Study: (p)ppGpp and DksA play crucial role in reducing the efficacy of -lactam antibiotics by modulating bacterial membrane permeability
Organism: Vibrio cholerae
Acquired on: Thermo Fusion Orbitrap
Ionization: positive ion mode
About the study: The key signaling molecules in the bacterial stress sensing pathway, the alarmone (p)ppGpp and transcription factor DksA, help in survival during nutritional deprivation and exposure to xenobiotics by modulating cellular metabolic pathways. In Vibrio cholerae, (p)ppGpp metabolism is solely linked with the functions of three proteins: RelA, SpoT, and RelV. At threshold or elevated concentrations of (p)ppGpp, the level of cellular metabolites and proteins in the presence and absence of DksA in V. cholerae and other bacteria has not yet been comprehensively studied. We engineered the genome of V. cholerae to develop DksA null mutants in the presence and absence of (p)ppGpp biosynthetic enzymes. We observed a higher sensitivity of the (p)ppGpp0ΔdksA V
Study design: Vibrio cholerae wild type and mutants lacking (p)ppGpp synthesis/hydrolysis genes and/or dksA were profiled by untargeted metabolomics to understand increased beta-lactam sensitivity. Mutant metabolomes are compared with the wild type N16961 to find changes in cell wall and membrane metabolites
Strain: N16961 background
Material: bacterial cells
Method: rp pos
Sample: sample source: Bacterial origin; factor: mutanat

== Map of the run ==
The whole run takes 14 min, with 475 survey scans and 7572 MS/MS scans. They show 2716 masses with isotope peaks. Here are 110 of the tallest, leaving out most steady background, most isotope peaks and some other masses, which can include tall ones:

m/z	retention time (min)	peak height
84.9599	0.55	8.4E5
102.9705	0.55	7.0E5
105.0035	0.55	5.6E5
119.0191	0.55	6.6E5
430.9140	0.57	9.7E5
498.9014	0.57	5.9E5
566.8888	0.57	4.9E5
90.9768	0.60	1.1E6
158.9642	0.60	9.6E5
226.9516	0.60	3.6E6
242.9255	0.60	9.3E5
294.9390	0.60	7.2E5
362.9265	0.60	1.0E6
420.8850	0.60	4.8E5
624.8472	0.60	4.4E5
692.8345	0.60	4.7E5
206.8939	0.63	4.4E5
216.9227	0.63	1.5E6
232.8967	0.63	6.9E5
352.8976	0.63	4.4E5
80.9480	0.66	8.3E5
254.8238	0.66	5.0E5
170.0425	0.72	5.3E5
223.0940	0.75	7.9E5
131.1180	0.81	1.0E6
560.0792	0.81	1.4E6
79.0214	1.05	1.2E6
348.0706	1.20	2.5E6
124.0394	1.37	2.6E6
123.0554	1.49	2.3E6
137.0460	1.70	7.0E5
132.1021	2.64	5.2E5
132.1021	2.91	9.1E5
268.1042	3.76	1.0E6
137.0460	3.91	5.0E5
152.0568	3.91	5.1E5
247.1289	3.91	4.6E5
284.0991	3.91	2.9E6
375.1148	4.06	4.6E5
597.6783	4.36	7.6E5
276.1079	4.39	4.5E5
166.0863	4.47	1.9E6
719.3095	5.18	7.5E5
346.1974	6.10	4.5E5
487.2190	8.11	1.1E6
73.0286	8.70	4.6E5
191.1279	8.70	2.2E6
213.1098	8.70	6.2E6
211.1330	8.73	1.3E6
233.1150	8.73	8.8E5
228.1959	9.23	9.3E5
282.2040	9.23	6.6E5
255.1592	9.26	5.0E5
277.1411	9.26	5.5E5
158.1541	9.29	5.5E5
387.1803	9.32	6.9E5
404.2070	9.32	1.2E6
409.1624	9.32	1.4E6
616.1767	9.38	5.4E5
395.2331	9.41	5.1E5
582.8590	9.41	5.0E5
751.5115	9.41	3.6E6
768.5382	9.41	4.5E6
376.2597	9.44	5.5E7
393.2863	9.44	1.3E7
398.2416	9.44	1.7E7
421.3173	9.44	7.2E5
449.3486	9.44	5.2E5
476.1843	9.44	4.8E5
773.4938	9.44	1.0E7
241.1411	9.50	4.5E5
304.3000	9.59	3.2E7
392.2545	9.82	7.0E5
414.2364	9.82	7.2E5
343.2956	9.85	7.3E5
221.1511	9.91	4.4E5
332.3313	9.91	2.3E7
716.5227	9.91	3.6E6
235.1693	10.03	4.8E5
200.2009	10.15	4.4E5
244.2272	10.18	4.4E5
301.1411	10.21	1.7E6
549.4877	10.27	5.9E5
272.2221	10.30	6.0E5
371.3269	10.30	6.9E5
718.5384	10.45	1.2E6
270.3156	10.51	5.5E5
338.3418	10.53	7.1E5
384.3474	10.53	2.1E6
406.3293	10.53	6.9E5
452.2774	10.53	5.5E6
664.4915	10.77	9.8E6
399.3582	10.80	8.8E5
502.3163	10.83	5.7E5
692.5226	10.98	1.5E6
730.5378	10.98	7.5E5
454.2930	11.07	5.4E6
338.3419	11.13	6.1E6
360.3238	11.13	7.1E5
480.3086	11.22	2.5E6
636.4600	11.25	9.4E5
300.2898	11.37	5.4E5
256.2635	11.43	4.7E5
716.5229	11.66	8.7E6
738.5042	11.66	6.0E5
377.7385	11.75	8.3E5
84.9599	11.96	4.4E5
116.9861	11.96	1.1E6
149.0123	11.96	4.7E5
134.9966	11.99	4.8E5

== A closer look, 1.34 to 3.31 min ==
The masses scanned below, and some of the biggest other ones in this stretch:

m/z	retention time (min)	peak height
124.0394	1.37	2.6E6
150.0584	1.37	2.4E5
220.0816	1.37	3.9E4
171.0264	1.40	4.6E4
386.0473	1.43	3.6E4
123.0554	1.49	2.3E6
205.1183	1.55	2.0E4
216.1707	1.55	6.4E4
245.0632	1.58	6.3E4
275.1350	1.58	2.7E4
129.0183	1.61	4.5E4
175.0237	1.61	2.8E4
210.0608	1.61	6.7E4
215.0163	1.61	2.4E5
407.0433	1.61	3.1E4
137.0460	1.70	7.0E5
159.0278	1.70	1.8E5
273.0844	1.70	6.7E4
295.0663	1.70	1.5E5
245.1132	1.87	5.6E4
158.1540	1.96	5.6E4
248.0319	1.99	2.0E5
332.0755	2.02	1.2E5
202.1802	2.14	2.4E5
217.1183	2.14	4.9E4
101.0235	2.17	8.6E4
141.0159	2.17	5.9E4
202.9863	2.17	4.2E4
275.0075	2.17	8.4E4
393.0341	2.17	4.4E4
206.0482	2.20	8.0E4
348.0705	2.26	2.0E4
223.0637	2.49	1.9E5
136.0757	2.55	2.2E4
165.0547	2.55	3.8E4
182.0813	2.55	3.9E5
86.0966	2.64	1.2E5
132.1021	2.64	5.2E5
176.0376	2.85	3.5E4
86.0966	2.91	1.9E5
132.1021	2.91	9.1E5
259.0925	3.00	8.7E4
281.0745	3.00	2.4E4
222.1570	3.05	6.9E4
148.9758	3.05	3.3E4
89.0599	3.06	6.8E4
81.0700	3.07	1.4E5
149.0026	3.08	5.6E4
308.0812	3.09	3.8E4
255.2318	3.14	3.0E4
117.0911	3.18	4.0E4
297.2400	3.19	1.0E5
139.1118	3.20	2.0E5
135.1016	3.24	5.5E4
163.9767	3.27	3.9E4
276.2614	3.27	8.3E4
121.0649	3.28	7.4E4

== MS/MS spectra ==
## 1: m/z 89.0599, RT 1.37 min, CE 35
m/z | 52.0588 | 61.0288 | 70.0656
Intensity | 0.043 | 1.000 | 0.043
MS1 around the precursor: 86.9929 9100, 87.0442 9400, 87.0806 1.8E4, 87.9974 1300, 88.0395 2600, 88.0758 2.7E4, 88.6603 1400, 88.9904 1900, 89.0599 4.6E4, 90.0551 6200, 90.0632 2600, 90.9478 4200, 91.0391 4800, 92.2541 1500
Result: Likely formula C4H8O2 ([M+H]+, ion C4H9O2+).
Structure candidates for C4H8O2 [M+H]+, most likely first:
- Ethyl acetate, CCOC(C)=O (0.34)
- Isopropyl formate, CC(C)OC=O (0.07)
- 1,3-Dioxane, C1COCOC1 (0.03)
- not listed (0.56)
Annotated peaks:
- 61.0288 = C2H5O2+ (C2H4 lost)

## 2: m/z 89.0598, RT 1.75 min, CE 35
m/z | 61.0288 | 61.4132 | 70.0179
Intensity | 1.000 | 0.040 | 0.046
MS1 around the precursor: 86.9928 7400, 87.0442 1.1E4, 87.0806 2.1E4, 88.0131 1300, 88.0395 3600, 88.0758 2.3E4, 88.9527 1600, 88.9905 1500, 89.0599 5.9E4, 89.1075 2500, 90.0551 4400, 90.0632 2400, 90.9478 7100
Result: The ion is C4H9O2+.
Structure candidates for C4H8O2 [M+H]+, most likely first:
- Ethyl acetate, CCOC(C)=O (0.08)
- Isopropyl formate, CC(C)OC=O (0.03)
- not listed (0.89)
Annotated peaks:
- 61.0288 = C2H5O2+ (C2H4 lost)

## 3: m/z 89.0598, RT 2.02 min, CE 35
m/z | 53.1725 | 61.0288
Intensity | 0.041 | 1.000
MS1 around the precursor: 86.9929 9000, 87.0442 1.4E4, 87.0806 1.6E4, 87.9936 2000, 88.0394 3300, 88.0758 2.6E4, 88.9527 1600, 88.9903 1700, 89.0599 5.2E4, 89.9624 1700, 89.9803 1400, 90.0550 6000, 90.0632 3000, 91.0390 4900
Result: Likely formula C4H8O2 ([M+H]+, ion C4H9O2+). This scan alone may not settle the call.
Structure candidates for C4H8O2 [M+H]+, most likely first:
- Ethyl acetate, CCOC(C)=O (0.48)
- Isopropyl formate, CC(C)OC=O (0.07)
- not listed (0.45)
Annotated peaks:
- 61.0288 = C2H5O2+ (C2H4 lost)

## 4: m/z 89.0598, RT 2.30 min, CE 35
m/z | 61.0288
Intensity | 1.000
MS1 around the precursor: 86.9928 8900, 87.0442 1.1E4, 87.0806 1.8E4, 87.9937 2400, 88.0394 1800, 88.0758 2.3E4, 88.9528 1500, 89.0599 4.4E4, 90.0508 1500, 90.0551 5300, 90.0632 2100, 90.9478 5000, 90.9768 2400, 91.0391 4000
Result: Likely Ethyl acetate, CCOC(C)=O (C4H8O2, [M+H]+). This scan alone may not settle the call.
Structure candidates for C4H8O2 [M+H]+, most likely first:
- Ethyl acetate, CCOC(C)=O (0.76)
- not listed (0.24)
Annotated peaks:
- 61.0288 = C2H5O2+ (C2H4 lost)

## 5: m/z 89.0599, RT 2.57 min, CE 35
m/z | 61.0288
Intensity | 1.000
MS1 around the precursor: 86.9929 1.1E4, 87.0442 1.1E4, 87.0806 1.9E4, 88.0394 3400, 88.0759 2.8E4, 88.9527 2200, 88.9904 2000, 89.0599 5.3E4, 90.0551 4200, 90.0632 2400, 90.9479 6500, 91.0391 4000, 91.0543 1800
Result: Tentatively Ethyl acetate, CCOC(C)=O (C4H8O2, [M+H]+). This scan alone may not settle the call.
Structure candidates for C4H8O2 [M+H]+, most likely first:
- Ethyl acetate, CCOC(C)=O (0.54)
- Isopropyl formate, CC(C)OC=O (0.07)
- 1,3-Dioxane, C1COCOC1 (0.04)
- not listed (0.35)
Annotated peaks:
- 61.0288 = C2H5O2+ (C2H4 lost)

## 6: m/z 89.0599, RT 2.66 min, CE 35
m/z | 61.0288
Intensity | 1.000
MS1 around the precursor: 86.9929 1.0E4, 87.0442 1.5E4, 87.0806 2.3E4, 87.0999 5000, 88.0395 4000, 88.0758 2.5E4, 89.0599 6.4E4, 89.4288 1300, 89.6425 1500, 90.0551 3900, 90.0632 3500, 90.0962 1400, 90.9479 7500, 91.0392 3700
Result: Tentatively Ethyl acetate, CCOC(C)=O (C4H8O2, [M+H]+). This scan alone may not settle the call.
Structure candidates for C4H8O2 [M+H]+, most likely first:
- Ethyl acetate, CCOC(C)=O (0.54)
- Isopropyl formate, CC(C)OC=O (0.09)
- not listed (0.37)
Annotated peaks:
- 61.0288 = C2H5O2+ (C2H4 lost)

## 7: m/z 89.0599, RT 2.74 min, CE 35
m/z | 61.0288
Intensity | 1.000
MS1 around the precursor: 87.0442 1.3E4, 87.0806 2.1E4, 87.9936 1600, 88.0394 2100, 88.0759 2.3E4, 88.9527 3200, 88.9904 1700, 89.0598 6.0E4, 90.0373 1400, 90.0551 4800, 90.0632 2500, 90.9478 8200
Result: The ion is C4H9O2+. This scan alone may not settle the call.
Structure candidates for C4H8O2 [M+H]+, most likely first:
- Ethyl acetate, CCOC(C)=O (0.27)
- not listed (0.73)
Annotated peaks:
- 61.0288 = C2H5O2+ (C2H4 lost)

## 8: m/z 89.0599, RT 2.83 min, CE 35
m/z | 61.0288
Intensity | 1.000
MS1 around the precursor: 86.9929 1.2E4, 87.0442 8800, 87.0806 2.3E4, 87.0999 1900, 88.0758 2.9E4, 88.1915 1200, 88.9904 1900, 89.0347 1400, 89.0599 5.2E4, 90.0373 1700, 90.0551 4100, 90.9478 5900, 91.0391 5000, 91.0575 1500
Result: Tentatively Ethyl acetate, CCOC(C)=O (C4H8O2, [M+H]+). This scan alone may not settle the call.
Structure candidates for C4H8O2 [M+H]+, most likely first:
- Ethyl acetate, CCOC(C)=O (0.54)
- Isopropyl formate, CC(C)OC=O (0.09)
- not listed (0.37)
Annotated peaks:
- 61.0288 = C2H5O2+ (C2H4 lost)

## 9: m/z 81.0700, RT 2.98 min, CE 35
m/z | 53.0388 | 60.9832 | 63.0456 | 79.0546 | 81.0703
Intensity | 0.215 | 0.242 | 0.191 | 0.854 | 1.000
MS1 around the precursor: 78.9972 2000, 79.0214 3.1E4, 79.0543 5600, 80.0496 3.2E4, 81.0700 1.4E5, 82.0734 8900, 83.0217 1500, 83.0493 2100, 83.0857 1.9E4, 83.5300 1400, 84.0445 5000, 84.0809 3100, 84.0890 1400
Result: Ion formula probably C6H9+.

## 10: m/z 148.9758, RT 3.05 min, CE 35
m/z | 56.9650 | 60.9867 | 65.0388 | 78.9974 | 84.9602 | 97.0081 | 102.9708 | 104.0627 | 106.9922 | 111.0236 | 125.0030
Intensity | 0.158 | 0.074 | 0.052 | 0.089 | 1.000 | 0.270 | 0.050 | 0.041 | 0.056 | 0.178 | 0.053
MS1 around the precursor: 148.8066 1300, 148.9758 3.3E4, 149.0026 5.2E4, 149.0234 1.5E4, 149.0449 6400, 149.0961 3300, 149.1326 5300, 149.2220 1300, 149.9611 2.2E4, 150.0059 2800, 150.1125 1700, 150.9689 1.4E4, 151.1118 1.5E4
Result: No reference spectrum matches. No formula scored well. Neutral losses: CH2O2 + H2O to 84.9602. The spectrum may be mixed.

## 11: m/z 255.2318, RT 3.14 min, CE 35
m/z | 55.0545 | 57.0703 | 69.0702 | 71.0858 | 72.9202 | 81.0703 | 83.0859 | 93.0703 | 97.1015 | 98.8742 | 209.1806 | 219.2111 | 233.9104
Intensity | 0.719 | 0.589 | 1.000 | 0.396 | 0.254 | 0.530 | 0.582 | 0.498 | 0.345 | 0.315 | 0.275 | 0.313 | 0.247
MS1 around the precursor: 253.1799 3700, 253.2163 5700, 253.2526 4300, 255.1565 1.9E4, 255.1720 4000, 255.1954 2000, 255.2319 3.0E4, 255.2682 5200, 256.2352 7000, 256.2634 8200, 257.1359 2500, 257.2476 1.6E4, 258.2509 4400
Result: The ion is C16H31O2+. Class: Fatty Acyls. This scan alone may not settle the call. The spectrum may be mixed.
Annotated peaks:
- 55.0545 = C4H7+
- 57.0703 = C4H9+
- 69.0702 = C5H9+
- 71.0858 = C5H11+
- 81.0703 = C6H9+
- 83.0859 = C6H11+
- 93.0703 = C7H9+
- 97.1015 = C7H13+
- 219.2111 = C16H27+ (2 H2O lost)

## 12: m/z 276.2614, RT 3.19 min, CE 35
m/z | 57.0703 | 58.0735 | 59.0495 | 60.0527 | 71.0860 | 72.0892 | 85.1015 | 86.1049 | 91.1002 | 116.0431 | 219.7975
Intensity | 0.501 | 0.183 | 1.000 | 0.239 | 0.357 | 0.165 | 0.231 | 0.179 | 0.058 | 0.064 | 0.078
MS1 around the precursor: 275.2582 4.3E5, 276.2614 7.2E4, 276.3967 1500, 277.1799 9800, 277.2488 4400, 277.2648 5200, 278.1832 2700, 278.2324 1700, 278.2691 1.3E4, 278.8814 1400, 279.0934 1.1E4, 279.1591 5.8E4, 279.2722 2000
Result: Likely formula C16H34O3 ([M+H]+, ion C16H35O3+). What was isolated is the M+1 isotope of that ion.

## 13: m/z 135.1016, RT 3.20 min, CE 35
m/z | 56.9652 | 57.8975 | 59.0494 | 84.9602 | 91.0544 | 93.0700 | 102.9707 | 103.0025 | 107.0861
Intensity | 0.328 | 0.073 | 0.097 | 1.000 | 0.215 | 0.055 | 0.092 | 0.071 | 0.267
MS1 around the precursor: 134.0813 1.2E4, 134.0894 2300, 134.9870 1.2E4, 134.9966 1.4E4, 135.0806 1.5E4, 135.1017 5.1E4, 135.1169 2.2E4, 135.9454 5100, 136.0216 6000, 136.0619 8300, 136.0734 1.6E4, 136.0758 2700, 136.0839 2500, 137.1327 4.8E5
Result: Ion formula probably C6H15O3+. Much of the strong signal is not assigned to this ion. The spectrum may be mixed.

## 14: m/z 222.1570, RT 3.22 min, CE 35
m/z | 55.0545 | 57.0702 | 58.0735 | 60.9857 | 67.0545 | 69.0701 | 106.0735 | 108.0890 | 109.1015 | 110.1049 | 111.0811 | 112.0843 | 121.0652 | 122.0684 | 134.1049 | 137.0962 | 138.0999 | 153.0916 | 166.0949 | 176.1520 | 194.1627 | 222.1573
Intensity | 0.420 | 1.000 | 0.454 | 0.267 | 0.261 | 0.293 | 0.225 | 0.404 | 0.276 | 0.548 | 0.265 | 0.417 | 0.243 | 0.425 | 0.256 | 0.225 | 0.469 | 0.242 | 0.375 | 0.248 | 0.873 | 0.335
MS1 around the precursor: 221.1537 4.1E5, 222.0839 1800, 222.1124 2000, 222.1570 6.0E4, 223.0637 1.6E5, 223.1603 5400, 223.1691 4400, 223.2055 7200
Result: The ion is C14H21O2+. What was isolated is the M+1 isotope of that ion.

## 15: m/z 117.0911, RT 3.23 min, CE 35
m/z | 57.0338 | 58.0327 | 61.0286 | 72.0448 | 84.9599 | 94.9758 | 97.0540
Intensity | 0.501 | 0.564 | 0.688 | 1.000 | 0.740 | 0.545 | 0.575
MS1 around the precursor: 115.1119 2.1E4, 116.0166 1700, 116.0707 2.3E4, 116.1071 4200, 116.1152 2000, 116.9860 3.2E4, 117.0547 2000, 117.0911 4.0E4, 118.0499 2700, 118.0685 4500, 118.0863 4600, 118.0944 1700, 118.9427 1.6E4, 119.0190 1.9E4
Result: Likely formula C6H12O2 ([M+H]+, ion C6H13O2+). Much of the strong signal is not assigned to this ion.

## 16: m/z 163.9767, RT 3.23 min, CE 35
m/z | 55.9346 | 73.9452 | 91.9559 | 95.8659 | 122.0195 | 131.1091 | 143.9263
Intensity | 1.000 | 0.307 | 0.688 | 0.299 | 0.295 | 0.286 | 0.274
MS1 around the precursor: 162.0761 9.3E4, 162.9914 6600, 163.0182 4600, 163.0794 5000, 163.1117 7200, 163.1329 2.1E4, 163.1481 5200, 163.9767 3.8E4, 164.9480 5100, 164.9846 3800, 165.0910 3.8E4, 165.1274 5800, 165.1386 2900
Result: Probably not a sample metabolite as such: iron adduct ion, FeC3H8O4+.

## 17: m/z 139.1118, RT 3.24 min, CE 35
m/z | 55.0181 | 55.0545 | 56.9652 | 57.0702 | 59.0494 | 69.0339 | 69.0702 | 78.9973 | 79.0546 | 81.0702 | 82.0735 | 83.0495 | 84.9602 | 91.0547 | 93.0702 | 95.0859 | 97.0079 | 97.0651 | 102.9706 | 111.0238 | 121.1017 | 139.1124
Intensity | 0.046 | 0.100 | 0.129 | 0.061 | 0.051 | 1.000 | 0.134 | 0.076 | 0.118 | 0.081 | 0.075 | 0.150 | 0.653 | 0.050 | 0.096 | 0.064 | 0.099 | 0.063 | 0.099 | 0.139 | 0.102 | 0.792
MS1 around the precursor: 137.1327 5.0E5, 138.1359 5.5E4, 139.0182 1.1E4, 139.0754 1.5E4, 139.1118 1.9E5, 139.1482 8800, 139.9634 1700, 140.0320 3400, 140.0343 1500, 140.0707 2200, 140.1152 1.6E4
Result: Likely formula C9H14O ([M+H]+, ion C9H15O+). Class: Organooxygen compounds.
Structure candidates for C9H14O [M+H]+, most likely first:
- Isophorone, CC1=CC(=O)CC(C)(C)C1 (0.49)
- 3,4,5-trimethylcyclohex-2-en-1-one, CC1=CC(=O)CC(C)C1C (0.09)
- 3,5-dimethylcyclohept-2-en-1-one, CC1=CC(=O)CCC(C)C1 (0.05)
- 5-ethyl-3-methylcyclohex-2-en-1-one, CCC1CC(=O)C=C(C)C1 (0.05)
- not listed (0.32)
Annotated peaks:
- 55.0181 = C3H3O+ (C6H12 lost)
- 55.0545 = C4H7+ (C5H8O lost)
- 57.0702 = C4H9+ (C5H6O lost)
- 59.0494 = C3H7O+ (C6H8 lost)
- 69.0339 = C4H5O+ (C5H10 lost)
- 69.0702 = C5H9+ (C4H6O lost)
- 79.0546 = C6H7+ (C3H8O lost)
- 81.0702 = C6H9+ (C3H6O lost)
- 83.0495 = C5H7O+ (C4H8 lost)
- 91.0547 = C7H7+
- 93.0702 = C7H9+ (C2H6O lost)
- 95.0859 = C7H11+ (C2H4O lost)
- 97.0651 = C6H9O+ (C3H6 lost)
- 121.1017 = C9H13+ (H2O lost)
- 139.1124 = precursor

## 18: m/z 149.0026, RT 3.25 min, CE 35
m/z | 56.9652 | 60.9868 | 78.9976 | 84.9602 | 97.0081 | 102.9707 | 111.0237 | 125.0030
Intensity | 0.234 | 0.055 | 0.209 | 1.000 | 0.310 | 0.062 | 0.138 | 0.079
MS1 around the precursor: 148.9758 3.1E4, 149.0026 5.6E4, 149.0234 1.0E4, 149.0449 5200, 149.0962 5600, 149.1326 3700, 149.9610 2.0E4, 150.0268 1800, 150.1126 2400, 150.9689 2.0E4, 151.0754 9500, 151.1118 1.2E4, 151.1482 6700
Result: Probably not a sample metabolite as such: calcium adduct ion, CaC5H5N2O+. The spectrum may be mixed.

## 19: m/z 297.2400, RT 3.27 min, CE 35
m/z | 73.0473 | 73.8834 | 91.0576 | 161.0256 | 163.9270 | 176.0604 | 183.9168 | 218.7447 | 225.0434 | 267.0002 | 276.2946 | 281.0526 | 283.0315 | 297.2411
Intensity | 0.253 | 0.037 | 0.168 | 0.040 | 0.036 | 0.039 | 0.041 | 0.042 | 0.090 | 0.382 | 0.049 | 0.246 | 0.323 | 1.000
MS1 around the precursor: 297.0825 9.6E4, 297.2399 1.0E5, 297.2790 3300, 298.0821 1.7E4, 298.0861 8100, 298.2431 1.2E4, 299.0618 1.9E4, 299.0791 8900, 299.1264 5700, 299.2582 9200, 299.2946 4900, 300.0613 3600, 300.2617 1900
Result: The ion is C16H34NaO3+. Another ion of the same compound would help confirm this. Much of the strong signal is not assigned to this ion.

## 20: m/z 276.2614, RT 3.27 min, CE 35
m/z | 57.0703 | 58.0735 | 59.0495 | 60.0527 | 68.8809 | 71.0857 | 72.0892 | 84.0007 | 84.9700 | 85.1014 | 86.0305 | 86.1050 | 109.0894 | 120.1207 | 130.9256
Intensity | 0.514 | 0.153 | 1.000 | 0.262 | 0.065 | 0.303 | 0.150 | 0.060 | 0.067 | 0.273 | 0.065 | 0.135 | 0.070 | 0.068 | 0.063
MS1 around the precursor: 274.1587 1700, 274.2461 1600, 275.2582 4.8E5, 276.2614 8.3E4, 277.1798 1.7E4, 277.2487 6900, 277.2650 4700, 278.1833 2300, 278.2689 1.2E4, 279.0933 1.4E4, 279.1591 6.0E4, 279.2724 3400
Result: Likely formula C16H34O3 ([M+H]+, ion C16H35O3+). What was isolated is the M+1 isotope of that ion.

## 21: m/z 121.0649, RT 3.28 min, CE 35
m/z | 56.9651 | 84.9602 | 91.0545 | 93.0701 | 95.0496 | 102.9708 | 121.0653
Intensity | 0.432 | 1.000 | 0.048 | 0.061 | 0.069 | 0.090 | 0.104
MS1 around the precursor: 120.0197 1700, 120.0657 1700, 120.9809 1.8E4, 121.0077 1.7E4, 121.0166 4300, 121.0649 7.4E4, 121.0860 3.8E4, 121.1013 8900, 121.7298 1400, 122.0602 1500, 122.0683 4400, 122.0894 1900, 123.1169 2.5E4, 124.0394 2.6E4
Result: Ion formula probably C8H9O+. This spectrum alone may not be enough to confirm it. Much of the strong signal is not assigned to this ion. The spectrum may be mixed.

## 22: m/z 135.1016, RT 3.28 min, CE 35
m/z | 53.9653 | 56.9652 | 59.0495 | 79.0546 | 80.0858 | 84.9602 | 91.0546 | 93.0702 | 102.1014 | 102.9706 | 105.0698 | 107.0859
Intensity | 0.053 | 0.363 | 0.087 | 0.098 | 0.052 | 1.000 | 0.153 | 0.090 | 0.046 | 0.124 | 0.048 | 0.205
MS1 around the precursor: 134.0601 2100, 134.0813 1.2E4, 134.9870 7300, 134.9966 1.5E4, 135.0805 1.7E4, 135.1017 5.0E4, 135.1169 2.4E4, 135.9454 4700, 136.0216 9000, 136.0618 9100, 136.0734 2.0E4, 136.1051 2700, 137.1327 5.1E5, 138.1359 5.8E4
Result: Ion formula probably C6H15O3+. Much of the strong signal is not assigned to this ion. The spectrum may be mixed.

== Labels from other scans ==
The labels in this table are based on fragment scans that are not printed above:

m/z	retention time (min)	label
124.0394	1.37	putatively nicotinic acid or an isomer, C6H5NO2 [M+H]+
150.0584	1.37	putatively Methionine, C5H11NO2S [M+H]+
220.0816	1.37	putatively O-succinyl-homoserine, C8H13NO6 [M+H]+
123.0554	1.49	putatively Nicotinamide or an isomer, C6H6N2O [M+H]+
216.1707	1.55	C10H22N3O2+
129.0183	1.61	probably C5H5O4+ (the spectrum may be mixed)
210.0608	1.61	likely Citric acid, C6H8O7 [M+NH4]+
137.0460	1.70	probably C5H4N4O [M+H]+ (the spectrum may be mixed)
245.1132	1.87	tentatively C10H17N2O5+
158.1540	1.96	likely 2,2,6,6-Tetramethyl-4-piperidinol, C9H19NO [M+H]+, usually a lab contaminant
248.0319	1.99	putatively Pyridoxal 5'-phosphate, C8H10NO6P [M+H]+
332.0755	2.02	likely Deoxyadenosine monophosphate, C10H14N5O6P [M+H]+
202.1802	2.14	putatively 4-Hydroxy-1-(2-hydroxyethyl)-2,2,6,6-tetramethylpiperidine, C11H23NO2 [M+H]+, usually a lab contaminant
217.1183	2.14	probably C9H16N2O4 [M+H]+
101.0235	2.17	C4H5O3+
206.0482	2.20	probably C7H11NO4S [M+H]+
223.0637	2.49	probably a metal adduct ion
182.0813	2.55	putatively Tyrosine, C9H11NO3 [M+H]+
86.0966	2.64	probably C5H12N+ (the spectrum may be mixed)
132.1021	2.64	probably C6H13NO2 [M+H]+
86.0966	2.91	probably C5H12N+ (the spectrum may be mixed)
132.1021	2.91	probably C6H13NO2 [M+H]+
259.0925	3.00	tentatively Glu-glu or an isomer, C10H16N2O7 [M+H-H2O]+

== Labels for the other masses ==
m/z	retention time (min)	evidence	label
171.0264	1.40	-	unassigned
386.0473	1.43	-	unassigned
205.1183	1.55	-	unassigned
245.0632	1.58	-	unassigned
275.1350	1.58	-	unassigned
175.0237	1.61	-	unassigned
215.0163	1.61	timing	probably [M+Na]+ of the molecule that gives 210.0608 (likely Citric acid)
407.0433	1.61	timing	probably [2M+Na]+ of the molecule that gives 210.0608 (likely Citric acid)
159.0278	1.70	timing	probably [M+Na]+ of the molecule that gives 137.0460 (C5H4N4O)
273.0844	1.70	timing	probably [2M+H]+ of the molecule that gives 137.0460 (C5H4N4O)
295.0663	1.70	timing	probably [2M+Na]+ of the molecule that gives 137.0460 (C5H4N4O)
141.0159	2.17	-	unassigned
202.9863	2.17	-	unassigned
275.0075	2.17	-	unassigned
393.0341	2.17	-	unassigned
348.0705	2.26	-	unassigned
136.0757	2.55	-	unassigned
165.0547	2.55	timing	probably [M+H-NH3]+ of the molecule that gives 182.0813 (putatively Tyrosine)
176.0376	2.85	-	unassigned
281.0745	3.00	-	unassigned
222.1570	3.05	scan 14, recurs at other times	perhaps an isotope peak of C14H21O2+ (perhaps background, or a peak's tail)
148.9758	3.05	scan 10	unassigned
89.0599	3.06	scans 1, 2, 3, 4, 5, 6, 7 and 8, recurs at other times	likely Ethyl acetate, C4H8O2 [M+H]+, usually a lab contaminant (perhaps background, or a peak's tail)
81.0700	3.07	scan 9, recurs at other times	tentatively C6H9+ (perhaps background, or a peak's tail)
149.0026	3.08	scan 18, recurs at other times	probably a calcium adduct ion (perhaps background, or a peak's tail)
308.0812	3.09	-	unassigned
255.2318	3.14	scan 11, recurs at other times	probably C16H31O2+ (the spectrum may be mixed) (perhaps background, or a peak's tail)
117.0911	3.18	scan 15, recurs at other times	probably C6H12O2 [M+H]+ (the spectrum may be mixed) (perhaps background, or a peak's tail)
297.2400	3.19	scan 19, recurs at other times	probably C16H34NaO3+ (the spectrum may be mixed) (perhaps background, or a peak's tail)
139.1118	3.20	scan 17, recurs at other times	probably C9H14O [M+H]+ (perhaps background, or a peak's tail)
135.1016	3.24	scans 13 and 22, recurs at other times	tentatively C6H15O3+ (the spectrum may be mixed) (perhaps background, or a peak's tail)
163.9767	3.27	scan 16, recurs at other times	probably an iron adduct ion (perhaps background, or a peak's tail)
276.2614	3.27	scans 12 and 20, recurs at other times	perhaps an isotope peak of C16H35O3+ (perhaps background, or a peak's tail)
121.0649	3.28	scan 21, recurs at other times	tentatively C8H9O+ (the spectrum may be mixed) (perhaps background, or a peak's tail)

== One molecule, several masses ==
- At 1.61 min, 3 masses probably come from one molecule, likely Citric acid (C6H8O7): 210.0608 [M+NH4]+, 215.0163 [M+Na]+ and 407.0433 [2M+Na]+.
- At 1.70 min, 4 masses probably come from one molecule, C5H4N4O: 137.0460 [M+H]+, 159.0278 [M+Na]+, 273.0844 [2M+H]+ and 295.0663 [2M+Na]+.
- At 2.55 min, 2 masses probably come from one molecule, putatively Tyrosine (C9H11NO3): 182.0813 [M+H]+ and 165.0547 [M+H-NH3]+.